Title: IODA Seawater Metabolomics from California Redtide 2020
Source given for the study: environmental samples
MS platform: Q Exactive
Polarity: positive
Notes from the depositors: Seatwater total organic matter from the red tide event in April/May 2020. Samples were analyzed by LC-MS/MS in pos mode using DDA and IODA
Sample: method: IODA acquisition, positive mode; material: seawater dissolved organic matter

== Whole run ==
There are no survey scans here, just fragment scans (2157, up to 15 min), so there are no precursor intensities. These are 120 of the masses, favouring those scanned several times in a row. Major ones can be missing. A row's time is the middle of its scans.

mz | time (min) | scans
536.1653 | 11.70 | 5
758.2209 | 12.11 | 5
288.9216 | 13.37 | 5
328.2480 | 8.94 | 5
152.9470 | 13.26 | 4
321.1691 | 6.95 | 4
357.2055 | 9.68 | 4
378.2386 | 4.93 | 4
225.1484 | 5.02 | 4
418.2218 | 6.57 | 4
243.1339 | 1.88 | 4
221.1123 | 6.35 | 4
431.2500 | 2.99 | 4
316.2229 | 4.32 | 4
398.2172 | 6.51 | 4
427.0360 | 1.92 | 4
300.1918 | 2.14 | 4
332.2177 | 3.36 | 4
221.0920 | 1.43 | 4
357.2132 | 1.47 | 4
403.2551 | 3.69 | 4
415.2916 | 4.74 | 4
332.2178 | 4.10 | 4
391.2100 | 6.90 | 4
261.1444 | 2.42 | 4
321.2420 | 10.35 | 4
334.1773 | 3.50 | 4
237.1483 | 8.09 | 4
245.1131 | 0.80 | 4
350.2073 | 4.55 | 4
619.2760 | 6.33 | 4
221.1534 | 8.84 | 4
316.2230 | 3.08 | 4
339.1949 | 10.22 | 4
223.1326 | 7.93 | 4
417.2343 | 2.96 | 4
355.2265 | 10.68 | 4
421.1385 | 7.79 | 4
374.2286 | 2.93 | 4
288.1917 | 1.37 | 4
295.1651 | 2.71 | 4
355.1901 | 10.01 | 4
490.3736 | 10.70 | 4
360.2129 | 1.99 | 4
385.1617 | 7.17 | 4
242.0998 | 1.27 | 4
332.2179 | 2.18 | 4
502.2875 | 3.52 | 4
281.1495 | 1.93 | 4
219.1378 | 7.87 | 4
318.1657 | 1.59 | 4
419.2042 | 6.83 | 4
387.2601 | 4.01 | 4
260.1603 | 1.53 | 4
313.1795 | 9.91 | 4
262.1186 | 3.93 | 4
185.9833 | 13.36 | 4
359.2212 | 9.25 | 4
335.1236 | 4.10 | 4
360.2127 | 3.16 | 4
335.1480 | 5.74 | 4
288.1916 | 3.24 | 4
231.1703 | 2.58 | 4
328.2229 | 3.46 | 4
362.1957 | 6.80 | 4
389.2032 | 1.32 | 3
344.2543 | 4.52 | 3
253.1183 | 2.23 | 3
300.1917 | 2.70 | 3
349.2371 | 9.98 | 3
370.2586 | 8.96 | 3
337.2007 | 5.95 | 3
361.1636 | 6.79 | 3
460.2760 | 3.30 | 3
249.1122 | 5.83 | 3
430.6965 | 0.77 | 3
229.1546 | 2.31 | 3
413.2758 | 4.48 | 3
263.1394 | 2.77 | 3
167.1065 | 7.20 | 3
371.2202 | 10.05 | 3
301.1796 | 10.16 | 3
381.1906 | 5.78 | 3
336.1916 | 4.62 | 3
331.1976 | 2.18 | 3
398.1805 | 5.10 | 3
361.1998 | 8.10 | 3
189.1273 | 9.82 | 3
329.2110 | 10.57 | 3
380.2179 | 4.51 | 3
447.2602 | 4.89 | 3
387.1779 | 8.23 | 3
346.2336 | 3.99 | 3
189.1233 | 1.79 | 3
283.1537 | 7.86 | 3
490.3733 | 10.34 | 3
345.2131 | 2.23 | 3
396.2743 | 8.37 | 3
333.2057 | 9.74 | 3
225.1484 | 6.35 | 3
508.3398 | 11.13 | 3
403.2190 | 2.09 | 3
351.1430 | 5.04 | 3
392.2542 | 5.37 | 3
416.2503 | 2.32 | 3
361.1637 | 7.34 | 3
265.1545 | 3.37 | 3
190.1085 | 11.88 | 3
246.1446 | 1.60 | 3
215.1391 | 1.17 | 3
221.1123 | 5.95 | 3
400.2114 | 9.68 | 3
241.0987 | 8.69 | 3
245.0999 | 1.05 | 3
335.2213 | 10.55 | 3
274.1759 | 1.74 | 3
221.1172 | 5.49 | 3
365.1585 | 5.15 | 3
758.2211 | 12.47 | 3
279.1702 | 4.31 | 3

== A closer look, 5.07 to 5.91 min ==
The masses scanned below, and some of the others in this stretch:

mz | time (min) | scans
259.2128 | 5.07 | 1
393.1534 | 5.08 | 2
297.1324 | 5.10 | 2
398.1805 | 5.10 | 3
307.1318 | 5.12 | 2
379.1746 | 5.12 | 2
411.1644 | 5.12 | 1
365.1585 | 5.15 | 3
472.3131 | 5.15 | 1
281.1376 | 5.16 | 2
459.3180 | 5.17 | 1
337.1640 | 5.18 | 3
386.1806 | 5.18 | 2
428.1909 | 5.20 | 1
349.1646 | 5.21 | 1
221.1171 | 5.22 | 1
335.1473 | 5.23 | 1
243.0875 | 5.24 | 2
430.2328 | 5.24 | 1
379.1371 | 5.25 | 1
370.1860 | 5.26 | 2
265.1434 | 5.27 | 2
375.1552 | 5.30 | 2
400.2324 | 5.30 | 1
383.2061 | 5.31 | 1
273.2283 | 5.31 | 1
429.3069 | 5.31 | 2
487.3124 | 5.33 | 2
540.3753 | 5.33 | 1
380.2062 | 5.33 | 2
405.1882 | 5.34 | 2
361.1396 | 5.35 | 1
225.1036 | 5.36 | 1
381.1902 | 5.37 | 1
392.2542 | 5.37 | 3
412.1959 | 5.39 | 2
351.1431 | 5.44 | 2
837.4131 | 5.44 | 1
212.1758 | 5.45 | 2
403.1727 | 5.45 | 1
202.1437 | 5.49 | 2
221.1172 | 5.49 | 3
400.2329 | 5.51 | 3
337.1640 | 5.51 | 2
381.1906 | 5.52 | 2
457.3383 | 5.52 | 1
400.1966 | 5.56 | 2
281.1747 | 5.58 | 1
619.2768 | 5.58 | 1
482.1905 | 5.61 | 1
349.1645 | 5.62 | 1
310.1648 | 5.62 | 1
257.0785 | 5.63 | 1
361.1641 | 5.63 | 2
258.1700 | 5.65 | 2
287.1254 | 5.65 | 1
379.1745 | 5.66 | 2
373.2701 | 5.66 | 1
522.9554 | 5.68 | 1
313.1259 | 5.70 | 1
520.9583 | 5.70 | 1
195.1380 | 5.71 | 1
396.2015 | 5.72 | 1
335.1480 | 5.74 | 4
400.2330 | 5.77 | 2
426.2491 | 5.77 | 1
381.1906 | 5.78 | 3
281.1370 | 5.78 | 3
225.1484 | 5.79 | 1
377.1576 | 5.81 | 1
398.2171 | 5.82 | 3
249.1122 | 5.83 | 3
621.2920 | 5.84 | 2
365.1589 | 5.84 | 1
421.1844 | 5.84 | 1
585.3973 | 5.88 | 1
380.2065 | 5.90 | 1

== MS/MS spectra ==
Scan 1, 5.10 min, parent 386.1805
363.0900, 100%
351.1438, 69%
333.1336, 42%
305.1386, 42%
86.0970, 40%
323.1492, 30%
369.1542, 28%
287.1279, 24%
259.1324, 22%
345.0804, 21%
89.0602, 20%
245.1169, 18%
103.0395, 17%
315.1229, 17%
Ion formula C18H28NO8+; adduct and structure open.
Peak formulas, by exact mass: 369.1542 = C18H25O8+ loss of NH3; 351.1438 = C18H23O7+ loss of H2O + NH3; 333.1336 = C18H21O6+ loss of 2 H2O + NH3; 323.1492 = C17H23O6+ loss of CH5NO2; 315.1229 = C18H19O5+; 305.1386 = C17H21O5+; 287.1279 = C17H19O4+; 259.1324 = C16H19O3+; 245.1169 = C15H17O3+; 103.0395 = C4H7O3+; 89.0602 = C4H9O2+

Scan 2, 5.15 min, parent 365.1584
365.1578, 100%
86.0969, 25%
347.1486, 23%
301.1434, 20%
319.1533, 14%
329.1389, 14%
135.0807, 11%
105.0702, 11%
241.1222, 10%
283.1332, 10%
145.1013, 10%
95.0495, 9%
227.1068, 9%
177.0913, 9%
Mass differences fit H2O to 347.1486, 2 H2O to 329.1389, CH2O2 to 319.1533, CH2O2 + H2O to 301.1434. Small ions: 145.1013 C11H13+, 135.0807 C9H11O+, 105.0702 C8H9+, 95.0495 C6H7O+, 86.0969 C5H12N+. Often a marker: 86.0969 (leucine or isoleucine immonium); isomers are possible.

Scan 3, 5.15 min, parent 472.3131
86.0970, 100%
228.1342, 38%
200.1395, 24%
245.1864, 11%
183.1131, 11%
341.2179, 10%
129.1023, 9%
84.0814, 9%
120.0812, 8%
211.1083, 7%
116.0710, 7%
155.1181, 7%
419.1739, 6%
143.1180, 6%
C22H42N5O6+; most likely C22H41N5O6 as [M+H]+. No structure assigned.
Peak formulas, by exact mass: 341.2179 = C16H29N4O4+ loss of C6H13NO2; 245.1864 = C12H25N2O3+; 228.1342 = C10H18N3O3+; 211.1083 = C10H15N2O3+; 200.1395 = C9H18N3O2+; 183.1131 = C9H15N2O2+; 155.1181 = C8H15N2O+; 143.1180 = C7H15N2O+; 129.1023 = C6H13N2O+; 120.0812 = C8H10N+; 116.0710 = C5H10NO2+; 86.0970 = C5H12N+; 84.0814 = C5H10N+

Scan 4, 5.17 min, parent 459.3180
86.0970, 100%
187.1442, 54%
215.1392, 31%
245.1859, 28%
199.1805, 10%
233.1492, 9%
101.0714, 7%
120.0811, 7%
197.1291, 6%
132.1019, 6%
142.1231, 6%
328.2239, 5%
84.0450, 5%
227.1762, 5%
C22H43N4O6+; most likely C22H42N4O6 as [M+H]+. No structure assigned.
Peak formulas, by exact mass: 328.2239 = C16H30N3O4+ loss of C6H13NO2; 245.1859 = C12H25N2O3+; 233.1492 = C10H21N2O4+; 227.1762 = C12H23N2O2+; 215.1392 = C10H19N2O3+; 199.1805 = C11H23N2O+; 197.1291 = C10H17N2O2+; 187.1442 = C9H19N2O2+; 142.1231 = C8H16NO+; 132.1019 = C6H14NO2+; 120.0811 = C8H10N+; 101.0714 = C4H9N2O+; 86.0970 = C5H12N+; 84.0450 = C4H6NO+

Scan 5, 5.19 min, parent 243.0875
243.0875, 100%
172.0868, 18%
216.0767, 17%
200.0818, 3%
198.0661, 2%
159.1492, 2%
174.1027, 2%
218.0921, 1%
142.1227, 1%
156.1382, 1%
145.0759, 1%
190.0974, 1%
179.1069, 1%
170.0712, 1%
lumichrome, C12H10N4O2, [M+H]+, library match (level 2). SMILES Cc1cc2nc3[nH]c(=O)[nH]c(=O)c3nc2cc1C. Compound class: Pteridines and derivatives.
Peak formulas, by exact mass: 243.0875 = C12H11N4O2+ precursor; 216.0767 = C11H10N3O2+ loss of HCN; 200.0818 = C11H10N3O+ loss of HNCO; 198.0661 = C11H8N3O+ loss of CH3NO; 172.0868 = C10H10N3+ loss of C2HNO2

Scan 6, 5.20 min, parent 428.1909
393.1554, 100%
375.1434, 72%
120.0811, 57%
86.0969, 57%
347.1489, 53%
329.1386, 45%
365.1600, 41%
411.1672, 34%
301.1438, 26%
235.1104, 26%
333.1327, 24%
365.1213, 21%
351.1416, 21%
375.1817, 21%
Ion formula C20H30NO9+; adduct and structure open.
Peak formulas, by exact mass: 393.1554 = C20H25O8+ loss of H2O + NH3; 375.1434 = C20H23O7+ loss of 2 H2O + NH3; 365.1600 = C19H25O7+ loss of CH5NO2; 347.1489 = C19H23O6+; 333.1327 = C18H21O6+; 329.1386 = C19H21O5+; 301.1438 = C18H21O4+

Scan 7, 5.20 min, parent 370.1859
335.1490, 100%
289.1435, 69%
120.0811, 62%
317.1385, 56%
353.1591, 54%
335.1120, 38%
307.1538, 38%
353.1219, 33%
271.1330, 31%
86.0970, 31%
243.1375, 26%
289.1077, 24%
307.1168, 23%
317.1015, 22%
Ion formula C18H28NO7+; adduct and structure open.
Peak formulas, by exact mass: 353.1591 = C18H25O7+ loss of NH3; 335.1490 = C18H23O6+ loss of H2O + NH3; 317.1385 = C18H21O5+ loss of 2 H2O + NH3; 307.1538 = C17H23O5+ loss of CH5NO2; 289.1435 = C17H21O4+; 289.1077 = C16H17O5+; 271.1330 = C17H19O3+; 243.1375 = C16H19O2+

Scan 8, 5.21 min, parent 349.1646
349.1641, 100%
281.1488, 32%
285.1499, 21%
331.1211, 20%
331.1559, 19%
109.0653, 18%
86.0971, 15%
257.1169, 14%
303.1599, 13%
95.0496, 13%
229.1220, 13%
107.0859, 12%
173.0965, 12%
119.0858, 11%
Mass differences fit H2O to 331.1559, CH2O2 to 303.1599, CH2O2 + H2O to 285.1499. Small ions: 119.0858 C9H11+, 109.0653 C7H9O+, 107.0859 C8H11+, 95.0496 C6H7O+.

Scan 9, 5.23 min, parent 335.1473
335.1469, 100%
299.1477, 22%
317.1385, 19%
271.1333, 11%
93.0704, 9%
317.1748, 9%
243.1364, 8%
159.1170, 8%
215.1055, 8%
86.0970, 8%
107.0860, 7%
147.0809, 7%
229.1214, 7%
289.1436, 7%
Mass differences fit H2O to 317.1385, CH2O2 to 289.1436. Small ions: 159.1170 C12H15+, 107.0860 C8H11+, 93.0704 C7H9+, 86.0970 C5H12N+. Often a marker: 86.0970 (leucine or isoleucine immonium); isomers are possible.

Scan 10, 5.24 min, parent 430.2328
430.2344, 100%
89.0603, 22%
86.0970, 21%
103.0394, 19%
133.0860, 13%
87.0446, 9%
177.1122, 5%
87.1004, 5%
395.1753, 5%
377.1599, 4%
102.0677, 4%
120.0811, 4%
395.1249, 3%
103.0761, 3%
Small ions: 133.0860 C6H13O3+, 120.0811 C8H10N+, 103.0394 C4H7O3+, 89.0603 C4H9O2+, 87.0446 C4H7O2+, 86.0970 C5H12N+. Often a marker: 133.0860 (polyethylene glycol unit), 120.0811 (phenylalanine immonium), 89.0603 (polyethylene glycol unit); isomers are possible. Tentative formulas, best first: C23H32N3O5+ 0.13.

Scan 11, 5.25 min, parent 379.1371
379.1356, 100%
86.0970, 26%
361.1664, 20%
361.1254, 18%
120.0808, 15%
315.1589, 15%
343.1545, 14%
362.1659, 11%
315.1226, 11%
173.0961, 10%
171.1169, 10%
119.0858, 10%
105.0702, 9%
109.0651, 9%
Mass differences fit CH2O2 + H2O to 315.1226. Small ions: 171.1169 C13H15+, 120.0808 C8H10N+, 119.0858 C9H11+, 109.0651 C7H9O+, 105.0702 C8H9+, 86.0970 C5H12N+. Often a marker: 120.0808 (phenylalanine immonium), 86.0970 (leucine or isoleucine immonium); isomers are possible.

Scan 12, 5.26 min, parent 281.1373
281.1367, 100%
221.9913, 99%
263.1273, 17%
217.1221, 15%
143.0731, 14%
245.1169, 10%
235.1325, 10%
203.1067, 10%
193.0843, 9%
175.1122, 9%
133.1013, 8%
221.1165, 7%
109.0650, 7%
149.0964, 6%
Mass differences fit H2O to 263.1273, 2 H2O to 245.1169, CH2O2 to 235.1325, CH2O2 + H2O to 217.1221. Small ions: 149.0964 C10H13O+, 133.1013 C10H13+, 109.0650 C7H9O+.

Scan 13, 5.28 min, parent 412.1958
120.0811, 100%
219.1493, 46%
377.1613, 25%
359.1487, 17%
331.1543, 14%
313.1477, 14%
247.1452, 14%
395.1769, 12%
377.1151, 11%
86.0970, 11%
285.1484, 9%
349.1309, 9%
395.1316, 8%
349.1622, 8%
Best ion formula, uncertain: C20H30NO8+.
Peak formulas, by exact mass: 359.1487 = C20H23O6+ loss of 2 H2O + NH3; 331.1543 = C19H23O5+; 285.1484 = C18H21O3+

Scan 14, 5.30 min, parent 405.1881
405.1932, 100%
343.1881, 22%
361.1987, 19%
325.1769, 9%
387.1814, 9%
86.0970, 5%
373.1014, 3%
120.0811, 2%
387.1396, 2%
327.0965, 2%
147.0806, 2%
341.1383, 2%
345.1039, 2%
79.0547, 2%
Mass differences fit CO2 to 361.1987. Small ions: 120.0811 C8H10N+, 86.0970 C5H12N+, 79.0547 C6H7+. Often a marker: 86.0970 (leucine or isoleucine immonium); isomers are possible.

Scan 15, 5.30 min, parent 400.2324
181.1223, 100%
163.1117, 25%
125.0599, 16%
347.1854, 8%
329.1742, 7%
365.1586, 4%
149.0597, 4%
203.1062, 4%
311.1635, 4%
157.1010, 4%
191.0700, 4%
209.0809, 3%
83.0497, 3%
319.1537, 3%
C20H34NO7+; most likely C20H30O7 as [M+NH4]+. No structure assigned. This scan alone may not settle the call.
Peak formulas, by exact mass: 347.1854 = C20H27O5+ loss of 2 H2O + NH3; 329.1742 = C20H25O4+; 181.1223 = C11H17O2+; 163.1117 = C11H15O+; 149.0597 = C9H9O2+; 125.0599 = C7H9O2+

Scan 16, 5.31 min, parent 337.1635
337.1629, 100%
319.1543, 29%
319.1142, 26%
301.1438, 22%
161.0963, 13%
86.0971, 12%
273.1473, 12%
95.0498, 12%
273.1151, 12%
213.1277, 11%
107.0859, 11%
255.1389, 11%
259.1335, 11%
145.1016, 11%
Mass differences fit H2O to 319.1543, 2 H2O to 301.1438, CH2O2 + H2O to 273.1473. Small ions: 145.1016 C11H13+, 107.0859 C8H11+, 95.0498 C6H7O+, 86.0971 C5H12N+. Often a marker: 86.0971 (leucine or isoleucine immonium); isomers are possible.

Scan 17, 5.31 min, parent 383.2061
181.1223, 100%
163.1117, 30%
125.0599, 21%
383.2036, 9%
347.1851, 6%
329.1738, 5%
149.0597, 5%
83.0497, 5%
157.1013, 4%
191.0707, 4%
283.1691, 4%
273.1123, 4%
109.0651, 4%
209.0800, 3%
Elutes with scan 15, and the two masses fit one molecule, C20H30O7, as [M+NH4]+ there and [M+H]+ here. That would make the ion C20H31O7+.
Peak formulas, by exact mass: 383.2036 = C20H31O7+ precursor; 347.1851 = C20H27O5+ loss of 2 H2O; 181.1223 = C11H17O2+; 163.1117 = C11H15O+; 149.0597 = C9H9O2+; 125.0599 = C7H9O2+; 83.0497 = C5H7O+

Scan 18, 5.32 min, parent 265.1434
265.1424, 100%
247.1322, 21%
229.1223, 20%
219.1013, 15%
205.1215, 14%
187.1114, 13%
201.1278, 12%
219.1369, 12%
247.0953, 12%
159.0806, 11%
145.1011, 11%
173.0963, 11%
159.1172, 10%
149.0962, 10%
C15H21O4+; most likely C15H20O4 as [M+H]+. No structure assigned.
Peak formulas, by exact mass: 265.1424 = C15H21O4+ precursor; 247.1322 = C15H19O3+ loss of H2O; 229.1223 = C15H17O2+ loss of 2 H2O; 219.1013 = C13H15O3+ loss of C2H6O; 201.1278 = C14H17O+ loss of CH2O2 + H2O; 187.1114 = C13H15O+ loss of C2H6O3; 173.0963 = C12H13O+ loss of C3H8O3; 159.1172 = C12H15+ loss of C3H6O4; 159.0806 = C11H11O+ loss of C4H10O3; 149.0962 = C10H13O+ loss of C5H8O3; 145.1011 = C11H13+ loss of C4H8O4
Candidates, with the chance of each: 16% artemisinin, CC1CCC2C(C)C(=O)OC3OC4(C)CCC1C32OO4 as [M+H-H2O]+; 9% Burrodin, C=C1C(=O)OC2CC(C)C3C(O)CC(=O)C3(C)CC12 as [M+H]+; 3% CC1=C2C3OC(=O)C(C)C3(O)CCC2(C)CCC1=O as [M+H]+; 72% something else

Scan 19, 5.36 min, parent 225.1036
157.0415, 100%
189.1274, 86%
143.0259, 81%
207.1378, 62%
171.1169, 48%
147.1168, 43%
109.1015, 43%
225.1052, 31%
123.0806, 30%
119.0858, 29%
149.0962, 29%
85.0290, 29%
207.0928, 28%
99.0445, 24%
C13H18ClO+; most likely C13H17ClO as [M+H]+. No structure assigned.
Peak formulas, by exact mass: 225.1052 = C13H18ClO+ precursor; 207.0928 = C13H16Cl+ loss of H2O; 189.1274 = C13H17O+ loss of HCl; 171.1169 = C13H15+; 157.0415 = C8H10ClO+ loss of C5H8; 149.0962 = C10H13O+ loss of C3H5Cl; 147.1168 = C11H15+ loss of C2H3ClO; 143.0259 = C7H8ClO+ loss of C6H10; 123.0806 = C8H11O+ loss of C5H7Cl; 119.0858 = C9H11+ loss of C4H7ClO; 109.1015 = C8H13+ loss of C5H5ClO

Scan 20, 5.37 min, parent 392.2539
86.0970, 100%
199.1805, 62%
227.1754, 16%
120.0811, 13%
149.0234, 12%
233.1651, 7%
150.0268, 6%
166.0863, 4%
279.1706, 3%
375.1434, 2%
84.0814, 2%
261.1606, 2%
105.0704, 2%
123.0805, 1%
[M+H]+ of C21H33N3O4; a weak lead is Leu-Leu-Phe, CC(C)CC(N)C(=O)NC(CC(C)C)C(=O)NC(Cc1ccccc1)C(=O)O or something close to it. Class: Polypeptides.
Peak formulas, by exact mass: 233.1651 = C14H21N2O+ loss of C7H13NO3; 227.1754 = C12H23N2O2+ loss of C9H11NO2; 199.1805 = C11H23N2O+ loss of C10H11NO3; 166.0863 = C9H12NO2+; 149.0234 = C8H5O3+; 120.0811 = C8H10N+; 86.0970 = C5H12N+
Candidates for C21H33N3O4 [M+H]+, with the chance of each: 21% Leu-Leu-Phe, CC(C)CC(N)C(=O)NC(CC(C)C)C(=O)NC(Cc1ccccc1)C(=O)O; 5% Ile-Leu-Phe, CCC(C)C(N)C(=O)NC(CC(C)C)C(=O)NC(Cc1ccccc1)C(=O)O; 5% Leu-Ile-Phe, CCC(C)C(NC(=O)C(N)CC(C)C)C(=O)NC(Cc1ccccc1)C(=O)O; 4% Ile-Ile-Phe, CCC(C)C(N)C(=O)NC(C(=O)NC(Cc1ccccc1)C(=O)O)C(C)CC; 65% something else

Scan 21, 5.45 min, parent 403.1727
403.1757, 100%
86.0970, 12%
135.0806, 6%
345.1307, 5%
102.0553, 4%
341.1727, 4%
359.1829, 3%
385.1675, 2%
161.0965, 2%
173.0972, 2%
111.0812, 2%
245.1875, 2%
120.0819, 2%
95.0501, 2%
Mass differences fit CO2 to 359.1829. Small ions: 135.0806 C9H11O+, 102.0553 C4H8NO2+, 86.0970 C5H12N+. Often a marker: 86.0970 (leucine or isoleucine immonium); isomers are possible.

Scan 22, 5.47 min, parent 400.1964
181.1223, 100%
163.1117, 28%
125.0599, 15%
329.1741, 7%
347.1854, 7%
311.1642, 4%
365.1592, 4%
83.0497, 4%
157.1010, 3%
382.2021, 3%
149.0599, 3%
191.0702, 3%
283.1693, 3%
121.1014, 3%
C19H30NO8+; most likely C19H26O8 as [M+NH4]+. No structure assigned.
Peak formulas, by exact mass: 181.1223 = C11H17O2+; 163.1117 = C11H15O+; 125.0599 = C7H9O2+

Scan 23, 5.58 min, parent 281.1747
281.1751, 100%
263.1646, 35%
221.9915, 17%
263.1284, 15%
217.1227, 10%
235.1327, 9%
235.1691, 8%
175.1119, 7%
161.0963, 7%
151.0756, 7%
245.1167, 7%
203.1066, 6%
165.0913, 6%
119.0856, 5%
C16H25O4+; most likely C16H24O4 as [M+H]+. No structure assigned.
Peak formulas, by exact mass: 281.1751 = C16H25O4+ precursor; 263.1646 = C16H23O3+ loss of H2O; 235.1691 = C15H23O2+ loss of CH2O2; 235.1327 = C14H19O3+ loss of C2H6O; 217.1227 = C14H17O2+; 203.1066 = C13H15O2+; 175.1119 = C12H15O+ loss of C4H10O3; 165.0913 = C10H13O2+ loss of C6H12O2; 161.0963 = C11H13O+ loss of C5H12O3; 151.0756 = C9H11O2+ loss of C7H14O2; 119.0856 = C9H11+ loss of C7H14O4

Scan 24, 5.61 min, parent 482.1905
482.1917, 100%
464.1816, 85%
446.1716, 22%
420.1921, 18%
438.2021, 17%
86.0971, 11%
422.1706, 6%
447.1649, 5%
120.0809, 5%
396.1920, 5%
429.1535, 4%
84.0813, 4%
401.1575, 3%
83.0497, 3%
C25H28N3O7+; most likely C25H27N3O7 as [M+H]+. No structure assigned. Class: Tetrapyrroles and derivatives.
Peak formulas, by exact mass: 482.1917 = C25H28N3O7+ precursor; 464.1816 = C25H26N3O6+ loss of H2O; 446.1716 = C25H24N3O5+ loss of 2 H2O; 438.2021 = C24H28N3O5+ loss of CO2; 422.1706 = C23H24N3O5+ loss of C2H4O2; 420.1921 = C24H26N3O4+ loss of CH2O3; 396.1920 = C22H26N3O4+ loss of C3H2O3; 120.0809 = C8H10N+; 86.0971 = C5H12N+; 84.0813 = C5H10N+

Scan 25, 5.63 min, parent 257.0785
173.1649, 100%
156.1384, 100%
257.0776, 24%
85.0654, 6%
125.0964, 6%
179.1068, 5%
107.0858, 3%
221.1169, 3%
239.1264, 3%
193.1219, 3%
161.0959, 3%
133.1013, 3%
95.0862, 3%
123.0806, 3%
Small ions: 85.0654 C5H9O+.

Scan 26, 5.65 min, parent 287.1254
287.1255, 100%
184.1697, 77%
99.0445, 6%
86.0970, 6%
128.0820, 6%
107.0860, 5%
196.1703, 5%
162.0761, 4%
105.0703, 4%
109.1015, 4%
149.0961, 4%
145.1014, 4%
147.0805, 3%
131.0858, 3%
Best ion formula, uncertain: C15H20NaO4+.

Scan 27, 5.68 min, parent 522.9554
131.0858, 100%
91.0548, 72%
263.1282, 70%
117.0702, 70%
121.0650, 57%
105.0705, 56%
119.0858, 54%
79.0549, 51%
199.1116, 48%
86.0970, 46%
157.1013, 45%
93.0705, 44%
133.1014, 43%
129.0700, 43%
Small ions: 157.1013 C12H13+, 133.1014 C10H13+, 131.0858 C10H11+, 129.0700 C10H9+, 121.0650 C8H9O+, 119.0858 C9H11+, 117.0702 C9H9+, 105.0705 C8H9+, 93.0705 C7H9+, 91.0548 C7H7+, 86.0970 C5H12N+. Often a marker: 91.0548 (benzyl or tropylium), 86.0970 (leucine or isoleucine immonium); isomers are possible.

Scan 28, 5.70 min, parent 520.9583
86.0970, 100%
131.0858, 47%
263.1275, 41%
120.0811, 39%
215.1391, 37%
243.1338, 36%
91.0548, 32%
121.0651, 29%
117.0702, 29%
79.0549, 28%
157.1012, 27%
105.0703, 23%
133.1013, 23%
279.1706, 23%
Small ions: 157.1012 C12H13+, 133.1013 C10H13+, 131.0858 C10H11+, 121.0651 C8H9O+, 120.0811 C8H10N+, 117.0702 C9H9+, 105.0703 C8H9+, 91.0548 C7H7+, 86.0970 C5H12N+, 79.0549 C6H7+. Often a marker: 120.0811 (phenylalanine immonium), 91.0548 (benzyl or tropylium), 86.0970 (leucine or isoleucine immonium); isomers are possible.

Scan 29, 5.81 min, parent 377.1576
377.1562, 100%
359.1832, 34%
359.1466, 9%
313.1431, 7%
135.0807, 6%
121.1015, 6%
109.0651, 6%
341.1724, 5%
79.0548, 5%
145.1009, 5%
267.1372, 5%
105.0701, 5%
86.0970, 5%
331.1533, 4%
Mass differences fit H2O to 359.1466, CH2O2 to 331.1533, CH2O2 + H2O to 313.1431. Small ions: 145.1009 C11H13+, 135.0807 C9H11O+, 121.1015 C9H13+, 109.0651 C7H9O+, 105.0701 C8H9+, 86.0970 C5H12N+, 79.0548 C6H7+.

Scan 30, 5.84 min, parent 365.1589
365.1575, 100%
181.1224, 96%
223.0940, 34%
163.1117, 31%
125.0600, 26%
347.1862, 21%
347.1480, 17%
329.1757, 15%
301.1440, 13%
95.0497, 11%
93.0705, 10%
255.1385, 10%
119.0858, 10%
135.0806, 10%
Mass differences fit H2O to 347.1480, CH2O2 + H2O to 301.1440. Small ions: 163.1117 C11H15O+, 135.0806 C9H11O+, 125.0600 C7H9O2+, 119.0858 C9H11+, 95.0497 C6H7O+, 93.0705 C7H9+.

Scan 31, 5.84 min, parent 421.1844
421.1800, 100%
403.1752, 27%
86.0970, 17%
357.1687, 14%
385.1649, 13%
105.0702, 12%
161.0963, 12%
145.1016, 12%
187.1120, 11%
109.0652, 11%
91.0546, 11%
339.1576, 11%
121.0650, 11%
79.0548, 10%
Mass differences fit H2O to 403.1752, 2 H2O to 385.1649, CH2O2 + H2O to 357.1687. Small ions: 145.1016 C11H13+, 121.0650 C8H9O+, 109.0652 C7H9O+, 105.0702 C8H9+, 91.0546 C7H7+, 86.0970 C5H12N+, 79.0548 C6H7+. Often a marker: 91.0546 (benzyl or tropylium), 86.0970 (leucine or isoleucine immonium); isomers are possible. Tentative formulas, best first: C21H26N4NaO4+ 0.16.

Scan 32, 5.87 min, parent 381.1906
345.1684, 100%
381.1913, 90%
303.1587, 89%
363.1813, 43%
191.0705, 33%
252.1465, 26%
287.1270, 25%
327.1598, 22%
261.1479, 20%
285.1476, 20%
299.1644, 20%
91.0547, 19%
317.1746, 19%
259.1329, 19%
Mass differences fit H2O to 363.1813, 3 H2O to 327.1598, CH2O2 + H2O to 317.1746. Small ions: 91.0547 C7H7+. Often a marker: 91.0547 (benzyl or tropylium); isomers are possible.

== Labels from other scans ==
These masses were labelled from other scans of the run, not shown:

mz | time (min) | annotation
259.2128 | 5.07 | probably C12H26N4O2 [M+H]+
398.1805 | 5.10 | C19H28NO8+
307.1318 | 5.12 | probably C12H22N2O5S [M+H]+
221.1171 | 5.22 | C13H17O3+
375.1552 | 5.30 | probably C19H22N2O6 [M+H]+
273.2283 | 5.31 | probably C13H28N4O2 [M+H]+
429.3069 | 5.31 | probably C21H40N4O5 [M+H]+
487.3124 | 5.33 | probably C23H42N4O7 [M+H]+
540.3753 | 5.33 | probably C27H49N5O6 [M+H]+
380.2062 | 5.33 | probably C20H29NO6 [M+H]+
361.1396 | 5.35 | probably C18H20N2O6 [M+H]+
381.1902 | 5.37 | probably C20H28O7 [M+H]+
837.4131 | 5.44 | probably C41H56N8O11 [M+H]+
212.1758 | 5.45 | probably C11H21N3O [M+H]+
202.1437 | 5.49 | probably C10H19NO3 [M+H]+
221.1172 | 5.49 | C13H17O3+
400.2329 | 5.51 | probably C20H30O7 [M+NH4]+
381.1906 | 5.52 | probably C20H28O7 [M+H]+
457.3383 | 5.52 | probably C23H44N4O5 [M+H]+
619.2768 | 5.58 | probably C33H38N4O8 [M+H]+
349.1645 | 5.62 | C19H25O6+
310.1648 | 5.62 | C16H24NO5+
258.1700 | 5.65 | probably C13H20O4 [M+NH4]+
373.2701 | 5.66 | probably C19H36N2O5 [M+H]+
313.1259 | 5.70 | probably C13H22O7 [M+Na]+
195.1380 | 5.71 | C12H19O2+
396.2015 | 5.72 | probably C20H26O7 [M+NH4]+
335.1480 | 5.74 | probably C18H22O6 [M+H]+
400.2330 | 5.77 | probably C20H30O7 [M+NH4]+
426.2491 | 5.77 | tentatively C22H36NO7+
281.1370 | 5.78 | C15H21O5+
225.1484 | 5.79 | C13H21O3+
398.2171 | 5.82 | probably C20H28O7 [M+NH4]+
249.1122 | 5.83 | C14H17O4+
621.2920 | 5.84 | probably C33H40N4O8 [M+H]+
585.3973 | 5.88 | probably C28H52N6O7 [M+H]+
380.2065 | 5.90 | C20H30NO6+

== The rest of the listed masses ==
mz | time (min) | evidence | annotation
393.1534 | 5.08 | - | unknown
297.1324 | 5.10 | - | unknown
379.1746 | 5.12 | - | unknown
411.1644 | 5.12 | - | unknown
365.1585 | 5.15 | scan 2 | unknown
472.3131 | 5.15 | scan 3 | probably C22H41N5O6 [M+H]+
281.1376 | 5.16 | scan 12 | unknown
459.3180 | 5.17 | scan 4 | probably C22H42N4O6 [M+H]+
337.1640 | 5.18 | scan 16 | unknown
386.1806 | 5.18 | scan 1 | C18H28NO8+
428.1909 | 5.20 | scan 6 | C20H30NO9+
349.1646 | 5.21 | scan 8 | unknown
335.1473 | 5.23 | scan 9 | unknown
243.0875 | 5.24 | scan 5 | putatively lumichrome, C12H10N4O2 [M+H]+
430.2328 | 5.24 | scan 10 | unknown
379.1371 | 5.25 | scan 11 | unknown
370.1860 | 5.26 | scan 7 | C18H28NO7+
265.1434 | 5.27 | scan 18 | probably C15H20O4 [M+H]+
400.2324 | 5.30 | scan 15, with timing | probably [M+NH4]+ of the molecule that gives 383.2061 (C20H30O7)
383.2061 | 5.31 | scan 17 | probably C20H30O7 [M+H]+
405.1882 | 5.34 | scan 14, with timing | probably [M+Na]+ of the molecule that gives 383.2061 (C20H30O7)
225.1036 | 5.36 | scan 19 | probably C13H17ClO [M+H]+
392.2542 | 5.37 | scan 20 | tentatively Leu-Leu-Phe or an isomer, C21H33N3O4 [M+H]+
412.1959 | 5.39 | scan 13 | tentatively C20H30NO8+
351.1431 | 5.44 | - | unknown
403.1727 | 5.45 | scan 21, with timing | probably [M+Na]+ of the molecule that gives 381.1902 (C20H28O7)
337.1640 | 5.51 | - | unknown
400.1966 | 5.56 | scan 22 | probably C19H26O8 [M+NH4]+
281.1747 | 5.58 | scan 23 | probably C16H24O4 [M+H]+
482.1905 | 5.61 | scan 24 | probably C25H27N3O7 [M+H]+
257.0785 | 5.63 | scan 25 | unknown
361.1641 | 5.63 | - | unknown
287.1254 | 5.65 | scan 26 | tentatively C15H20NaO4+
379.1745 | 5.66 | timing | probably [M+H]+ of the molecule that gives 396.2015 (C20H26O7)
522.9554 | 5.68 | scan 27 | unknown
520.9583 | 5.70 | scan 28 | unknown
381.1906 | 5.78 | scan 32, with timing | probably [M+H]+ of the molecule that gives 398.2171 (C20H28O7)
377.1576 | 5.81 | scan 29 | unknown
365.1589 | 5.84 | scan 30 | unknown
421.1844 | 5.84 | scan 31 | unknown

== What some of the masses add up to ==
- At 5.31 min, 3 masses probably come from one molecule, C20H30O7: 383.2061 [M+H]+, 405.1882 [M+Na]+ and 400.2324 [M+NH4]+.
- At 5.37 min, 2 masses probably come from one molecule, C20H28O7: 381.1902 [M+H]+ and 403.1727 [M+Na]+.
- At 5.72 min, 2 masses probably come from one molecule, C20H26O7: 396.2015 [M+NH4]+ and 379.1745 [M+H]+.
- At 5.82 min, 2 masses probably come from one molecule, C20H28O7: 398.2171 [M+NH4]+ and 381.1906 [M+H]+.